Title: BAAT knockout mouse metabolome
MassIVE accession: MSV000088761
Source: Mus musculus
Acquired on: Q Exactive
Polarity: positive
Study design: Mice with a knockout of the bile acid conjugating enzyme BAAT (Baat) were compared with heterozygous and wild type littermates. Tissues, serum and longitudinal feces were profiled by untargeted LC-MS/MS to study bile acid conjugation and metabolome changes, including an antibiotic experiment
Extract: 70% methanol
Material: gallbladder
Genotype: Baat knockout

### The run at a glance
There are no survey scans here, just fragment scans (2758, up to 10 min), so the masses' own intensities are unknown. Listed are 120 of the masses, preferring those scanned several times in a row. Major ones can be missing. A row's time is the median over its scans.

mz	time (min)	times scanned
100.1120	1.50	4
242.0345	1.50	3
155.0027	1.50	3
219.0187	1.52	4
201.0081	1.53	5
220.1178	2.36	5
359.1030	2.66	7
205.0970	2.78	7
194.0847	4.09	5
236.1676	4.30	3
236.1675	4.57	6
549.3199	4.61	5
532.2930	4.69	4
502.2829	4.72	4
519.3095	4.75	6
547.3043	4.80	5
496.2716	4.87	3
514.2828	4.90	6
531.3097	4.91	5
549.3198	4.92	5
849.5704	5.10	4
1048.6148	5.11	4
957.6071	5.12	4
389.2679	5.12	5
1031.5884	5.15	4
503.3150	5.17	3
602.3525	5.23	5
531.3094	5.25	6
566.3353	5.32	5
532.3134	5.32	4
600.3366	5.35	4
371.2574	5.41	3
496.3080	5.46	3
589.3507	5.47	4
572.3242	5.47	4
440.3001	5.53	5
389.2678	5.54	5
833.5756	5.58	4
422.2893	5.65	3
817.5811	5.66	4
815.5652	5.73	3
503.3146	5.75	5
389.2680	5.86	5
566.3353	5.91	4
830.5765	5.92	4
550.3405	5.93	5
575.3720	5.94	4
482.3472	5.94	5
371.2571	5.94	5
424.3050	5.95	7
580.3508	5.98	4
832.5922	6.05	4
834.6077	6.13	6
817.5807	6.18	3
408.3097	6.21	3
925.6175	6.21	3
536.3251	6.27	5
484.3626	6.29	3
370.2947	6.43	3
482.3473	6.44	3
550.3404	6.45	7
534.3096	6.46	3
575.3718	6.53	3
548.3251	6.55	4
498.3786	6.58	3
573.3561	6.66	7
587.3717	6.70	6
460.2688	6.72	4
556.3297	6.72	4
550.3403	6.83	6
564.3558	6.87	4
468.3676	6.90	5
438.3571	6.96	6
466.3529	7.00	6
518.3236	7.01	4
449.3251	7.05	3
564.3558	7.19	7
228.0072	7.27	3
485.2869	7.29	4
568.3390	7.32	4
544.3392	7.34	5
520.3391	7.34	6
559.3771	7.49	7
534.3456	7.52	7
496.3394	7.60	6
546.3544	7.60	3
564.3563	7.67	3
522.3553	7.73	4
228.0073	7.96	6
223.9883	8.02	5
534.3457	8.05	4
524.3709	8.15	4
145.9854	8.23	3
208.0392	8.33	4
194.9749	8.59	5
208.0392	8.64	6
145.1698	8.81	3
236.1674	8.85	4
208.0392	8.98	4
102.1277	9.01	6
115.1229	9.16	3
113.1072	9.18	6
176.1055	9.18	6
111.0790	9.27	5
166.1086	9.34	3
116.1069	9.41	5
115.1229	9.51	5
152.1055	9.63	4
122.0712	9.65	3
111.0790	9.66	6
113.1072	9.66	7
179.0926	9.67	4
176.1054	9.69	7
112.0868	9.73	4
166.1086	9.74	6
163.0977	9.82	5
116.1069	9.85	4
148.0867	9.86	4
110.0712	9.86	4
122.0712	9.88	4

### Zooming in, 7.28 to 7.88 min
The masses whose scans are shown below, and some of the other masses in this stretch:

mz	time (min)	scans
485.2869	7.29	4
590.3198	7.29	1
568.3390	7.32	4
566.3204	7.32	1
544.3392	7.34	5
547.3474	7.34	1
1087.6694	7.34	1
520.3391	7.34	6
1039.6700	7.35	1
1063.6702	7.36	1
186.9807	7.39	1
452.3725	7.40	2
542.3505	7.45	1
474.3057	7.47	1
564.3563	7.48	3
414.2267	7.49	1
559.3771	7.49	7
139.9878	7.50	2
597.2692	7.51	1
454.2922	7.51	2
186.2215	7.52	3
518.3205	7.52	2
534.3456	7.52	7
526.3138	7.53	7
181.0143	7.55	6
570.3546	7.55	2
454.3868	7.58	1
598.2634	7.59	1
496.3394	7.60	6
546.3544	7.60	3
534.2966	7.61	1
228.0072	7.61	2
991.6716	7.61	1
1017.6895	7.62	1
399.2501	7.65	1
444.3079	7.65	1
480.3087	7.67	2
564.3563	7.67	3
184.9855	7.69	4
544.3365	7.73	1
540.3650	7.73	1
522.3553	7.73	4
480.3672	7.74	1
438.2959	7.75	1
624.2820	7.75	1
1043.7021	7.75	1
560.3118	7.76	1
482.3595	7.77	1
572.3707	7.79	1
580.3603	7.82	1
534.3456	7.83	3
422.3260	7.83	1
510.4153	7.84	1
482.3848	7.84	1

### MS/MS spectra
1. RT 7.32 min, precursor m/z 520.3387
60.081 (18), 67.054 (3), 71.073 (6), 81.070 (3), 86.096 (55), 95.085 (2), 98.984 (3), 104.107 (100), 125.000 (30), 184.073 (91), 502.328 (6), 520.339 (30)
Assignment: lysophosphatidylcholine; LPC 18:2; C26H50NO7P; [M+H]+.
Peaks:
  60.081 C3H10N+
  86.096 C5H12N+
  104.107 C5H14NO+
  125.000 C2H6O4P+
  184.073 C5H15NO4P+
  502.328 C26H49NO6P+ (loss of H2O)
  520.339 precursor

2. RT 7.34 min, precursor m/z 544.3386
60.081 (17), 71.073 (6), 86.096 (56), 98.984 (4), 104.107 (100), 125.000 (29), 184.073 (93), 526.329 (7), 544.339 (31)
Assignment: Fragments are those of a lysophosphatidylcholine. Mass fits LPC 20:4, C28H50NO7P, as [M+H]+.
Peaks:
  60.081 C3H10N+
  86.096 C5H12N+
  104.107 C5H14NO+
  125.000 C2H6O4P+
  184.073 C5H15NO4P+
  526.329 C28H49NO6P+ (loss of H2O)
  544.339 precursor

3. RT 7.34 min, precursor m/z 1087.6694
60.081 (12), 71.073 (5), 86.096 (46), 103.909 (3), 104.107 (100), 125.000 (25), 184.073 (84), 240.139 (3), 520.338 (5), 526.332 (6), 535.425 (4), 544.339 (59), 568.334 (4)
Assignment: Appears at about the same time as scan 2, and the two masses fit one molecule, C28H50NO7P, as [M+H]+ there and [2M+H]+ here. The ion is then C56H101N2O14P2+.
Peaks:
  60.081 C3H10N+
  86.096 C5H12N+
  104.107 C5H14NO+
  125.000 C2H6O4P+
  184.073 C5H15NO4P+

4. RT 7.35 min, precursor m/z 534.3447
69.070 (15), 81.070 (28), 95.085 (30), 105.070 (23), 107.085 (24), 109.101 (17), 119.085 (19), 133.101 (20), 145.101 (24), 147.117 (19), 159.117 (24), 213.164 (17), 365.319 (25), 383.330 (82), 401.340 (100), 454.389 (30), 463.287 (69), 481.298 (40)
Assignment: Ion formula C27H52NO7S+; adduct and structure open. (p = 0.99). Likely class: Steroids and steroid derivatives.
Peaks:
  69.070 C5H9+
  81.070 C6H9+
  95.085 C7H11+
  105.070 C8H9+
  107.085 C8H11+
  109.101 C8H13+
  119.085 C9H11+
  147.117 C11H15+
  213.164 C16H21+
  454.389 C27H52NO4+ (loss of SO3)
  463.287 C27H43O4S+
  481.298 C27H45O5S+ (loss of 2 H2O + NH3)

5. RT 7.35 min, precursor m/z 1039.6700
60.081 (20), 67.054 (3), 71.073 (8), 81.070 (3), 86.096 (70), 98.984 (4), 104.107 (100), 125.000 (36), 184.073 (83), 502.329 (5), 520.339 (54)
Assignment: Appears at about the same time as scan 1, and together they fit one molecule, C26H50NO7P, as [M+H]+ there and [2M+H]+ here. So this ion is probably C52H101N2O14P2+.
Peaks:
  60.081 C3H10N+
  86.096 C5H12N+
  98.984 H4O4P+
  104.107 C5H14NO+
  125.000 C2H6O4P+
  184.073 C5H15NO4P+

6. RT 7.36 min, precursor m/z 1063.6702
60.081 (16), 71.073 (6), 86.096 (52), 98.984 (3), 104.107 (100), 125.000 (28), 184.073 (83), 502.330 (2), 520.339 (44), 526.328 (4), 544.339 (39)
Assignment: A weak lead: LPC 19:3, C27H50NO7P, [2M+H]+. This ion alone may not settle the call. (p = 0.65).
Peaks:
  60.081 C3H10N+
  86.096 C5H12N+
  104.107 C5H14NO+
  125.000 C2H6O4P+
  184.073 C5H15NO4P+

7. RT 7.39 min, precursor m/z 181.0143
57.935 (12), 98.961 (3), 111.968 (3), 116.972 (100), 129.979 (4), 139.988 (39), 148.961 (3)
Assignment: Likely inorganic or metal-containing ion. (p = 0.80)

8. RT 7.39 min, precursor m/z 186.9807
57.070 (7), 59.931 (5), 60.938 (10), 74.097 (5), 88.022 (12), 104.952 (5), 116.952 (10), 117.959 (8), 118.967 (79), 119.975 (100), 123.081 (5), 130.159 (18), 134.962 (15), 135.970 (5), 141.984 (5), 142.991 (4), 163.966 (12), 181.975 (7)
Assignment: Likely inorganic or metal-containing ion. (p = 0.80)

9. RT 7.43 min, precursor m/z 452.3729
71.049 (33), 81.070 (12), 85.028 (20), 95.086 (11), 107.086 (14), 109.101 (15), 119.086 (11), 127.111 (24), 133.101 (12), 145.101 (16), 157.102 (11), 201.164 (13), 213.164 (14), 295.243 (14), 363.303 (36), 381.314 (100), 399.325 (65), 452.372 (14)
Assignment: [M+NH4]+ of C27H46O4; a weak lead is CC(C)C(=O)CCC(C)C1CCC2C3C(O)CC4CC(O)CCC4(C)C3CC(O)C12C or something close to it. (p = 0.51).
Candidates for C27H46O4 [M+NH4]+, with the chance of each:
  CC(C)C(=O)CCC(C)C1CCC2C3C(O)CC4CC(O)CCC4(C)C3CC(O)C12C: 42%
  5alpha-Cholest-25-ene-3alpha,7alpha,12alpha,26-tetrol, CC(=CO)CCCC(C)C1CCC2C3C(O)CC4CC(O)CCC4(C)C3CC(O)C12C: 9%
  5-Cholestene-3beta,7alpha,12alpha,25-tetrol, CC(CCCC(C)(C)O)C1CCC2C3C(O)C=C4CC(O)CCC4(C)C3CC(O)C12C: 5%
  none of these: 44%
Peaks:
  71.049 C4H7O+
  81.070 C6H9+
  85.028 C4H5O2+
  95.086 C7H11+
  107.086 C8H11+
  109.101 C8H13+
  119.086 C9H11+
  127.111 C8H15O+
  157.102 C12H13+
  201.164 C15H21+
  213.164 C16H21+
  363.303 C27H39+
  381.314 C27H41O+
  399.325 C27H43O2+ (loss of 2 H2O + NH3)
  452.372 precursor

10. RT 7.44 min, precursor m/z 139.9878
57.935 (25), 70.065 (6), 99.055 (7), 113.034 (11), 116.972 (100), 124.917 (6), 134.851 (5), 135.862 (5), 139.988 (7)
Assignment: Likely inorganic or metal-containing ion. A better scan would help confirm this. (p = 0.78)

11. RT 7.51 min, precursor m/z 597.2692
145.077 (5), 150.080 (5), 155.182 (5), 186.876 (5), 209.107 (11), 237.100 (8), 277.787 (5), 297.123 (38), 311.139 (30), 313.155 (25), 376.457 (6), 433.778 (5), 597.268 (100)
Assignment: Likely formula C34H36N4O6 ([M+H]+, ion C34H37N4O6+). (p = 0.82). Likely class: Tetrapyrroles and derivatives.
Candidates for C34H36N4O6 [M+H]+, with the chance of each:
  C=CC1=C(C)C(C=c2[nH]c(=Cc3[nH]c(C=C4NC(=O)C(C)=C4C=C)c(C)c3CCC(=O)O)c(CCC(=O)OC)c2C)=NC1=O (in silico): 4%
  C=CC1=C(C)C(C=c2[nH]c(=Cc3[nH]c(C=C4NC(=O)C(C)=C4C=C)c(C)c3CCC(=O)OC)c(CCC(=O)O)c2C)=NC1=O (in silico): 4%
  C=CC1=C(C)C(C=c2[nH]c(=Cc3[nH]c(C=C4NC(=O)C(C)=C4C=C)c(C)c3CCC(=O)OC)c(CC(=O)OC)c2C)=NC1=O: 4%
  none of these: 88%
Peaks:
  145.077 C9H9N2+
  209.107 C14H13N2+
  237.100 C12H15NO4+•
  297.123 C17H17N2O3+
  311.139 C18H19N2O3+
  313.155 C18H21N2O3+
  597.268 precursor

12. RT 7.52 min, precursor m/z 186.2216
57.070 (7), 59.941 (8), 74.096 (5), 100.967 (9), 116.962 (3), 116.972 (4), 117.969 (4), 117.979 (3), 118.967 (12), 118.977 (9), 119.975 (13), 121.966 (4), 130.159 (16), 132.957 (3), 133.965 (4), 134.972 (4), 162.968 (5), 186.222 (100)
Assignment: Ion formula C12H28N+; adduct and structure open.

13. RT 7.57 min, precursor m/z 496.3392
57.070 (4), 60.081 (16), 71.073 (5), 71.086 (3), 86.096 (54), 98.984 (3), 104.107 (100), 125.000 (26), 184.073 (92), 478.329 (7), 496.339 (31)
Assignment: Fragments are those of a lysophosphatidylcholine. Mass fits LPC 16:0, C24H50NO7P, as [M+H]+.
Peaks:
  57.070 C4H9+
  60.081 C3H10N+
  86.096 C5H12N+
  104.107 C5H14NO+
  125.000 C2H6O4P+
  184.073 C5H15NO4P+
  478.329 C24H49NO6P+ (loss of H2O)
  496.339 precursor

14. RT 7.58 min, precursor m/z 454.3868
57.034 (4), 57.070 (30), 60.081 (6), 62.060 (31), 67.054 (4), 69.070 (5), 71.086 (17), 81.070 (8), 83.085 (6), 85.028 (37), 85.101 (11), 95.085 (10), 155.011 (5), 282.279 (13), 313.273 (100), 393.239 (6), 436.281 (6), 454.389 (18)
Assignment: Ion formula C27H52NO4+; adduct and structure open. (p = 0.90). Likely class: Fatty Acyls. A better scan would help confirm this.
Peaks:
  57.034 C3H5O+
  57.070 C4H9+
  60.081 C3H10N+
  62.060 C2H8NO+
  67.054 C5H7+
  69.070 C5H9+
  71.086 C5H11+
  81.070 C6H9+
  83.085 C6H11+
  85.028 C4H5O2+
  85.101 C6H13+
  95.085 C7H11+
  282.279 C18H36NO+ (loss of C9H16O3)
  313.273 C19H37O3+ (loss of C8H15NO)
  454.389 precursor

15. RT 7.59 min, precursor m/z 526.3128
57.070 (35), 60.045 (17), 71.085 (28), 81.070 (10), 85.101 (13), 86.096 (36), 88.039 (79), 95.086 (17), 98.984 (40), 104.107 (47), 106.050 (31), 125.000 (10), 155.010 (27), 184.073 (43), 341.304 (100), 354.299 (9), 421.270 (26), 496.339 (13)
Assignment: A weak lead: LPS 18:0, C24H48NO9P, [M+H]+. A better scan would help confirm this. (p = 0.63).
Peaks:
  57.070 C4H9+
  60.045 C2H6NO+
  71.085 C5H11+
  81.070 C6H9+
  85.101 C6H13+
  86.096 C5H12N+
  88.039 C3H6NO2+
  95.086 C7H11+
  98.984 H4O4P+
  104.107 C5H14NO+
  106.050 C3H8NO3+
  125.000 C2H6O4P+
  155.010 C3H8O5P+
  184.073 C5H15NO4P+
  341.304 C21H41O3+ (loss of C3H8NO6P)
  354.299 C21H40NO3+ (loss of C3H9O6P)
  421.270 C21H42O6P+ (loss of C3H7NO3)

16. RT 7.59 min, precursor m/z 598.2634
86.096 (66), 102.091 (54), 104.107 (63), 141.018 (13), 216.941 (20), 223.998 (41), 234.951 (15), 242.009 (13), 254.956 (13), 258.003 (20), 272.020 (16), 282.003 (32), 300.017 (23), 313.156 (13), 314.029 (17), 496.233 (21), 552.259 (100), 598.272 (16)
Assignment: Losses from the precursor: CH2O2 to 552.259. Fragments with one fitting formula: 104.107 C5H14NO+, 102.091 C5H12NO+, 86.096 C5H12N+. Formula: undetermined. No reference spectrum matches.

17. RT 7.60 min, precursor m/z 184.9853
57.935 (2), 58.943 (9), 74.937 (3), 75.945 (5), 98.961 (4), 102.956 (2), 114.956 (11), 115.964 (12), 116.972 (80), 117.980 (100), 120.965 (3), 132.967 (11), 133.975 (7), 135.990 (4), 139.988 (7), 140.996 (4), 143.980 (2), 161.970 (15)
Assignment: Likely inorganic or metal-containing ion. (p = 0.80)

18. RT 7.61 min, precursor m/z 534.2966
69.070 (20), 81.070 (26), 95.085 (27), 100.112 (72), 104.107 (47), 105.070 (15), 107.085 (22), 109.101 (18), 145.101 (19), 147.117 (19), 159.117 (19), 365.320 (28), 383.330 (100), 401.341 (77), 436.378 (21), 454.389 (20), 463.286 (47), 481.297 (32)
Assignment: Elutes with scan 13, and the two masses fit one molecule, C24H50NO7P, as [M+H]+ there and [M+K]+ here. A weak lead: LPC 16:0, C24H50NO7P, [M+K]+. A better scan would help confirm this. (p = 0.67).
Peaks:
  69.070 C5H9+
  81.070 C6H9+
  95.085 C7H11+
  100.112 C6H14N+
  104.107 C5H14NO+
  105.070 C8H9+
  107.085 C8H11+
  109.101 C8H13+
  147.117 C11H15+

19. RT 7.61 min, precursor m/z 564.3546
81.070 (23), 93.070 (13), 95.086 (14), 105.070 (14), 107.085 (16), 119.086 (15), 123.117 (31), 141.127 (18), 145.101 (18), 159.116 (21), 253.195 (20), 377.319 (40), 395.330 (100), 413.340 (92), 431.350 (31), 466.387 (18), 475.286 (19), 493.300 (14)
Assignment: Likely formula C28H50O8S ([M+NH4]+, ion C28H54NO8S+). (p = 0.85). Likely class: Steroids and steroid derivatives.
Candidates for C28H50O8S [M+NH4]+, with the chance of each:
  CC(CCC(C)(O)C(C)(C)OS(=O)(=O)O)C1CCC2C3C(O)CC4CC(O)CCC4(C)C3CC(O)C12C (in silico): 13%
  none of these: 87%
Peaks:
  81.070 C6H9+
  93.070 C7H9+
  95.086 C7H11+
  105.070 C8H9+
  107.085 C8H11+
  119.086 C9H11+
  123.117 C9H15+
  141.127 C9H17O+
  253.195 C19H25+
  466.387 C28H52NO4+ (loss of H2O4S)
  475.286 C28H43O4S+
  493.300 C28H45O5S+

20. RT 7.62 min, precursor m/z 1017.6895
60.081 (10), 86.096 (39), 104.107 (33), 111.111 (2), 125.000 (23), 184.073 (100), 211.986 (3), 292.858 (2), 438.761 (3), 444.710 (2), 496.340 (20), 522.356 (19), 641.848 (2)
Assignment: Fragments with one fitting formula: 104.107 C5H14NO+, 86.096 C5H12N+, 60.081 C3H10N+. Formula: undetermined. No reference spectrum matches.

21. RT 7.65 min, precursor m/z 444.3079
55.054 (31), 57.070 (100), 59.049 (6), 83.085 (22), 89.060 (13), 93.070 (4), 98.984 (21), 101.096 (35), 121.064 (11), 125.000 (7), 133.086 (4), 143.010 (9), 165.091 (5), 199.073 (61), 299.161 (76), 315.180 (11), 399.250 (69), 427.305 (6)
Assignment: Likely formula C20H43O7P ([M+NH4]+, ion C20H47NO7P+). A better scan would help confirm this. (p = 0.82).
Peaks:
  55.054 C4H7+
  57.070 C4H9+
  59.049 C3H7O+
  83.085 C6H11+
  89.060 C4H9O2+
  93.070 C7H9+
  98.984 H4O4P+
  101.096 C6H13O+
  121.064 C8H9O+
  125.000 C2H6O4P+
  143.010 C2H8O5P+
  165.091 C10H13O2+
  199.073 C6H16O5P+
  299.161 C12H28O6P+ (loss of C8H19NO)
  399.250 C18H40O7P+ (loss of C2H7N)

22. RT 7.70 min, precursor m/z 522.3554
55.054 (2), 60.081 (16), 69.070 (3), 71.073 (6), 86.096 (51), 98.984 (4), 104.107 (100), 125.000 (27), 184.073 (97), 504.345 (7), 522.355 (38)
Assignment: [M+H]+ of LPC 18:1, C26H52NO7P (rule-based lipid annotation).
Peaks:
  60.081 C3H10N+
  86.096 C5H12N+
  104.107 C5H14NO+
  125.000 C2H6O4P+
  184.073 C5H15NO4P+
  504.345 C26H51NO6P+ (loss of H2O)
  522.355 precursor

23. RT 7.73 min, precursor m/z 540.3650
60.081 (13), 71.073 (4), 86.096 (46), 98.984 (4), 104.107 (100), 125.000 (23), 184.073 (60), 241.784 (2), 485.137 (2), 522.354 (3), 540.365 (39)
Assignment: Likely formula C26H54NO8P ([M+H]+, ion C26H55NO8P+). (p = 0.95).
Peaks:
  60.081 C3H10N+
  86.096 C5H12N+
  98.984 H4O4P+
  104.107 C5H14NO+
  125.000 C2H6O4P+
  184.073 C5H15NO4P+
  540.365 precursor

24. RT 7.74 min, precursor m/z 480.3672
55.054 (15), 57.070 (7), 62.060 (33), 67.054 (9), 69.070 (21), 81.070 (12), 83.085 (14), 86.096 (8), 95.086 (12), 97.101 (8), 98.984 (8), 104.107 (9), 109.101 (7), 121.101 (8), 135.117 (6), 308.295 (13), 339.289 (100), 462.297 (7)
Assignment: Ranked ion formulas (unconfirmed): C28H50NO5+ 0.76. Assuming C28H50NO5+: fragment formulas: 339.289 C21H39O3+, 308.295 C20H38NO+, 135.117 C10H15+, 109.101 C8H13+, 104.107 C5H14NO+, 97.101 C7H13+, 95.086 C7H11+, 86.096 C5H12N+, 83.085 C6H11+, 81.070 C6H9+, 69.070 C5H9+, 67.054 C5H7+, 62.060 C2H8NO+, 57.070 C4H9+, 55.054 C4H7+. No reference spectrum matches.

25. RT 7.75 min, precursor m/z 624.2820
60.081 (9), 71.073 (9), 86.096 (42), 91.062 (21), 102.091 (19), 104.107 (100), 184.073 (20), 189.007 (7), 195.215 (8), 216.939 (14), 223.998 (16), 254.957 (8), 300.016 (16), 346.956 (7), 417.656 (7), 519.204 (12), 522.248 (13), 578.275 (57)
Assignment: Losses from the precursor: CH2O2 to 578.275. Fragments with one fitting formula: 104.107 C5H14NO+, 102.091 C5H12NO+, 86.096 C5H12N+, 60.081 C3H10N+. Formula: undetermined. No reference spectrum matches.

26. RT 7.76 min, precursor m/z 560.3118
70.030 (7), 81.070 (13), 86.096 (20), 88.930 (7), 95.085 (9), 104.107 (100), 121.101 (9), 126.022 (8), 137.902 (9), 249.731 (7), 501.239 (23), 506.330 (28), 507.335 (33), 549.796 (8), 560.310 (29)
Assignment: Appears at about the same time as scan 22, and together they fit one molecule, C26H52NO7P, as [M+H]+ there and [M+K]+ here. Probably LPC 18:1, C26H52NO7P, as [M+K]+. (p = 0.81).
Peaks:
  70.030 C3H4NO+
  81.070 C6H9+
  86.096 C5H12N+
  95.085 C7H11+
  104.107 C5H14NO+
  501.239 C23H43KO7P+ (loss of C3H9N)
  560.310 precursor

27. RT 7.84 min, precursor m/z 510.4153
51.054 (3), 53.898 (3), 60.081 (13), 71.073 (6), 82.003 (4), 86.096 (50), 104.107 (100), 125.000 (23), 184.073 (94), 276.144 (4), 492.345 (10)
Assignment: Fragments with one fitting formula: 104.107 C5H14NO+, 86.096 C5H12N+, 60.081 C3H10N+. Formula: undetermined. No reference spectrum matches.

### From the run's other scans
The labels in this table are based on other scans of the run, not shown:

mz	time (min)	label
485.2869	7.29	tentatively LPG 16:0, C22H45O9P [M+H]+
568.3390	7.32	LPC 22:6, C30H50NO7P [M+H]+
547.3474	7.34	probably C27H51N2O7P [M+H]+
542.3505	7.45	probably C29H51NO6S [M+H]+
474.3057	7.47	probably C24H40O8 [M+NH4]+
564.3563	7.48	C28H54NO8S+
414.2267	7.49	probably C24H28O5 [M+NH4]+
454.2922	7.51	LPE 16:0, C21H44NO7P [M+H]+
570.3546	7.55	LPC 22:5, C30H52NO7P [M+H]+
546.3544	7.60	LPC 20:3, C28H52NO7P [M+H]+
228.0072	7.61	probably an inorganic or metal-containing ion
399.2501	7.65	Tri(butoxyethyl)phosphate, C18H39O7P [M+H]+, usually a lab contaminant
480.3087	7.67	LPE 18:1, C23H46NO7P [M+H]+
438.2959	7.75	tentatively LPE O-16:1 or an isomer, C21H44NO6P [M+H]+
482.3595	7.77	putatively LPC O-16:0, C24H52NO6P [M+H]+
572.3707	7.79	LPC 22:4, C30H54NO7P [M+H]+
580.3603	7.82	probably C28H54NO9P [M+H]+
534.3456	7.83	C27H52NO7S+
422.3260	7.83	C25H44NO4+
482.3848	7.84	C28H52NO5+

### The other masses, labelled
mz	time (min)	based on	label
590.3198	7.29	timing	probably [M+Na]+ of the molecule that gives 568.3390 (LPC 22:6)
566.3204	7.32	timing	probably [M+Na]+ of the molecule that gives 544.3392 (LPC 20:4)
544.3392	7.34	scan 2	LPC 20:4, C28H50NO7P [M+H]+
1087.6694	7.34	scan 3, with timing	probably [2M+H]+ of the molecule that gives 544.3392 (LPC 20:4)
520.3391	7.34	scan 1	LPC 18:2, C26H50NO7P [M+H]+
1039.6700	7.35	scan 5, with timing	probably [2M+H]+ of the molecule that gives 520.3391 (LPC 18:2)
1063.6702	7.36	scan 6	tentatively LPC 19:3, C27H50NO7P [2M+H]+
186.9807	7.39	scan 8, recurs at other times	probably an inorganic or metal-containing ion (perhaps background, or a peak's tail)
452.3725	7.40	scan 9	tentatively CC(C)C(=O)CCC(C)C1CCC2C3C(O)CC4CC(O)CCC4(C)C3CC(O)C12C or an isomer, C27H46O4 [M+NH4]+
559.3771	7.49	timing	probably [M+NH4]+ of the molecule that gives 542.3505 (C29H51NO6S)
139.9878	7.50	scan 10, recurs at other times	probably an inorganic or metal-containing ion (perhaps background, or a peak's tail)
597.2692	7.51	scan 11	probably C34H36N4O6 [M+H]+
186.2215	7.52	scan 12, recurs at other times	probably C12H28N+ (perhaps background, or a peak's tail)
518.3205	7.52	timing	probably [M+Na]+ of the molecule that gives 496.3394 (LPC 16:0)
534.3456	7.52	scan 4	C27H52NO7S+
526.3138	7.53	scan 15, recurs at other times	tentatively LPS 18:0, C24H48NO9P [M+H]+ (perhaps background, or a peak's tail)
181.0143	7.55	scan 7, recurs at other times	probably an inorganic or metal-containing ion (perhaps background, or a peak's tail)
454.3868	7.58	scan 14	probably C27H52NO4+
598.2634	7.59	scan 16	unlabelled
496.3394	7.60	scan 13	LPC 16:0, C24H50NO7P [M+H]+
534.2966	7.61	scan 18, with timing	probably [M+K]+ of the molecule that gives 496.3394 (LPC 16:0)
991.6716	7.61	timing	probably [2M+H]+ of the molecule that gives 496.3394 (LPC 16:0)
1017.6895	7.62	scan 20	unlabelled
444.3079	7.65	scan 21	probably C20H43O7P [M+NH4]+
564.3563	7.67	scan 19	probably C28H50O8S [M+NH4]+
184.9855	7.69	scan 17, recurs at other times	probably an inorganic or metal-containing ion (perhaps background, or a peak's tail)
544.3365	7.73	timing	probably [M+Na]+ of the molecule that gives 522.3553 (LPC 18:1)
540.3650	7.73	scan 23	probably C26H54NO8P [M+H]+
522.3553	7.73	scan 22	LPC 18:1, C26H52NO7P [M+H]+
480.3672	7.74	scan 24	unlabelled
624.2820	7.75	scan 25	unlabelled
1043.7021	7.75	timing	probably [2M+H]+ of the molecule that gives 522.3553 (LPC 18:1)
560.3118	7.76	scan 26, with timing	probably [M+K]+ of the molecule that gives 522.3553 (LPC 18:1)
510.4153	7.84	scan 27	unlabelled

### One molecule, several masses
- At 7.32 min, 2 masses probably come from one molecule, LPC 22:6 (C30H50NO7P): 568.3390 [M+H]+ and 590.3198 [M+Na]+.
- At 7.34 min, 3 masses probably come from one molecule, LPC 20:4 (C28H50NO7P): 544.3392 [M+H]+, 566.3204 [M+Na]+ and 1087.6694 [2M+H]+.
- At 7.34 min, 2 masses probably come from one molecule, LPC 18:2 (C26H50NO7P): 520.3391 [M+H]+ and 1039.6700 [2M+H]+.
- At 7.45 min, 2 masses probably come from one molecule, C29H51NO6S: 542.3505 [M+H]+ and 559.3771 [M+NH4]+.
- At 7.60 min, 4 masses probably come from one molecule, LPC 16:0 (C24H50NO7P): 496.3394 [M+H]+, 518.3205 [M+Na]+, 534.2966 [M+K]+ and 991.6716 [2M+H]+.
- At 7.73 min, 4 masses probably come from one molecule, LPC 18:1 (C26H52NO7P): 522.3553 [M+H]+, 544.3365 [M+Na]+, 560.3118 [M+K]+ and 1043.7021 [2M+H]+.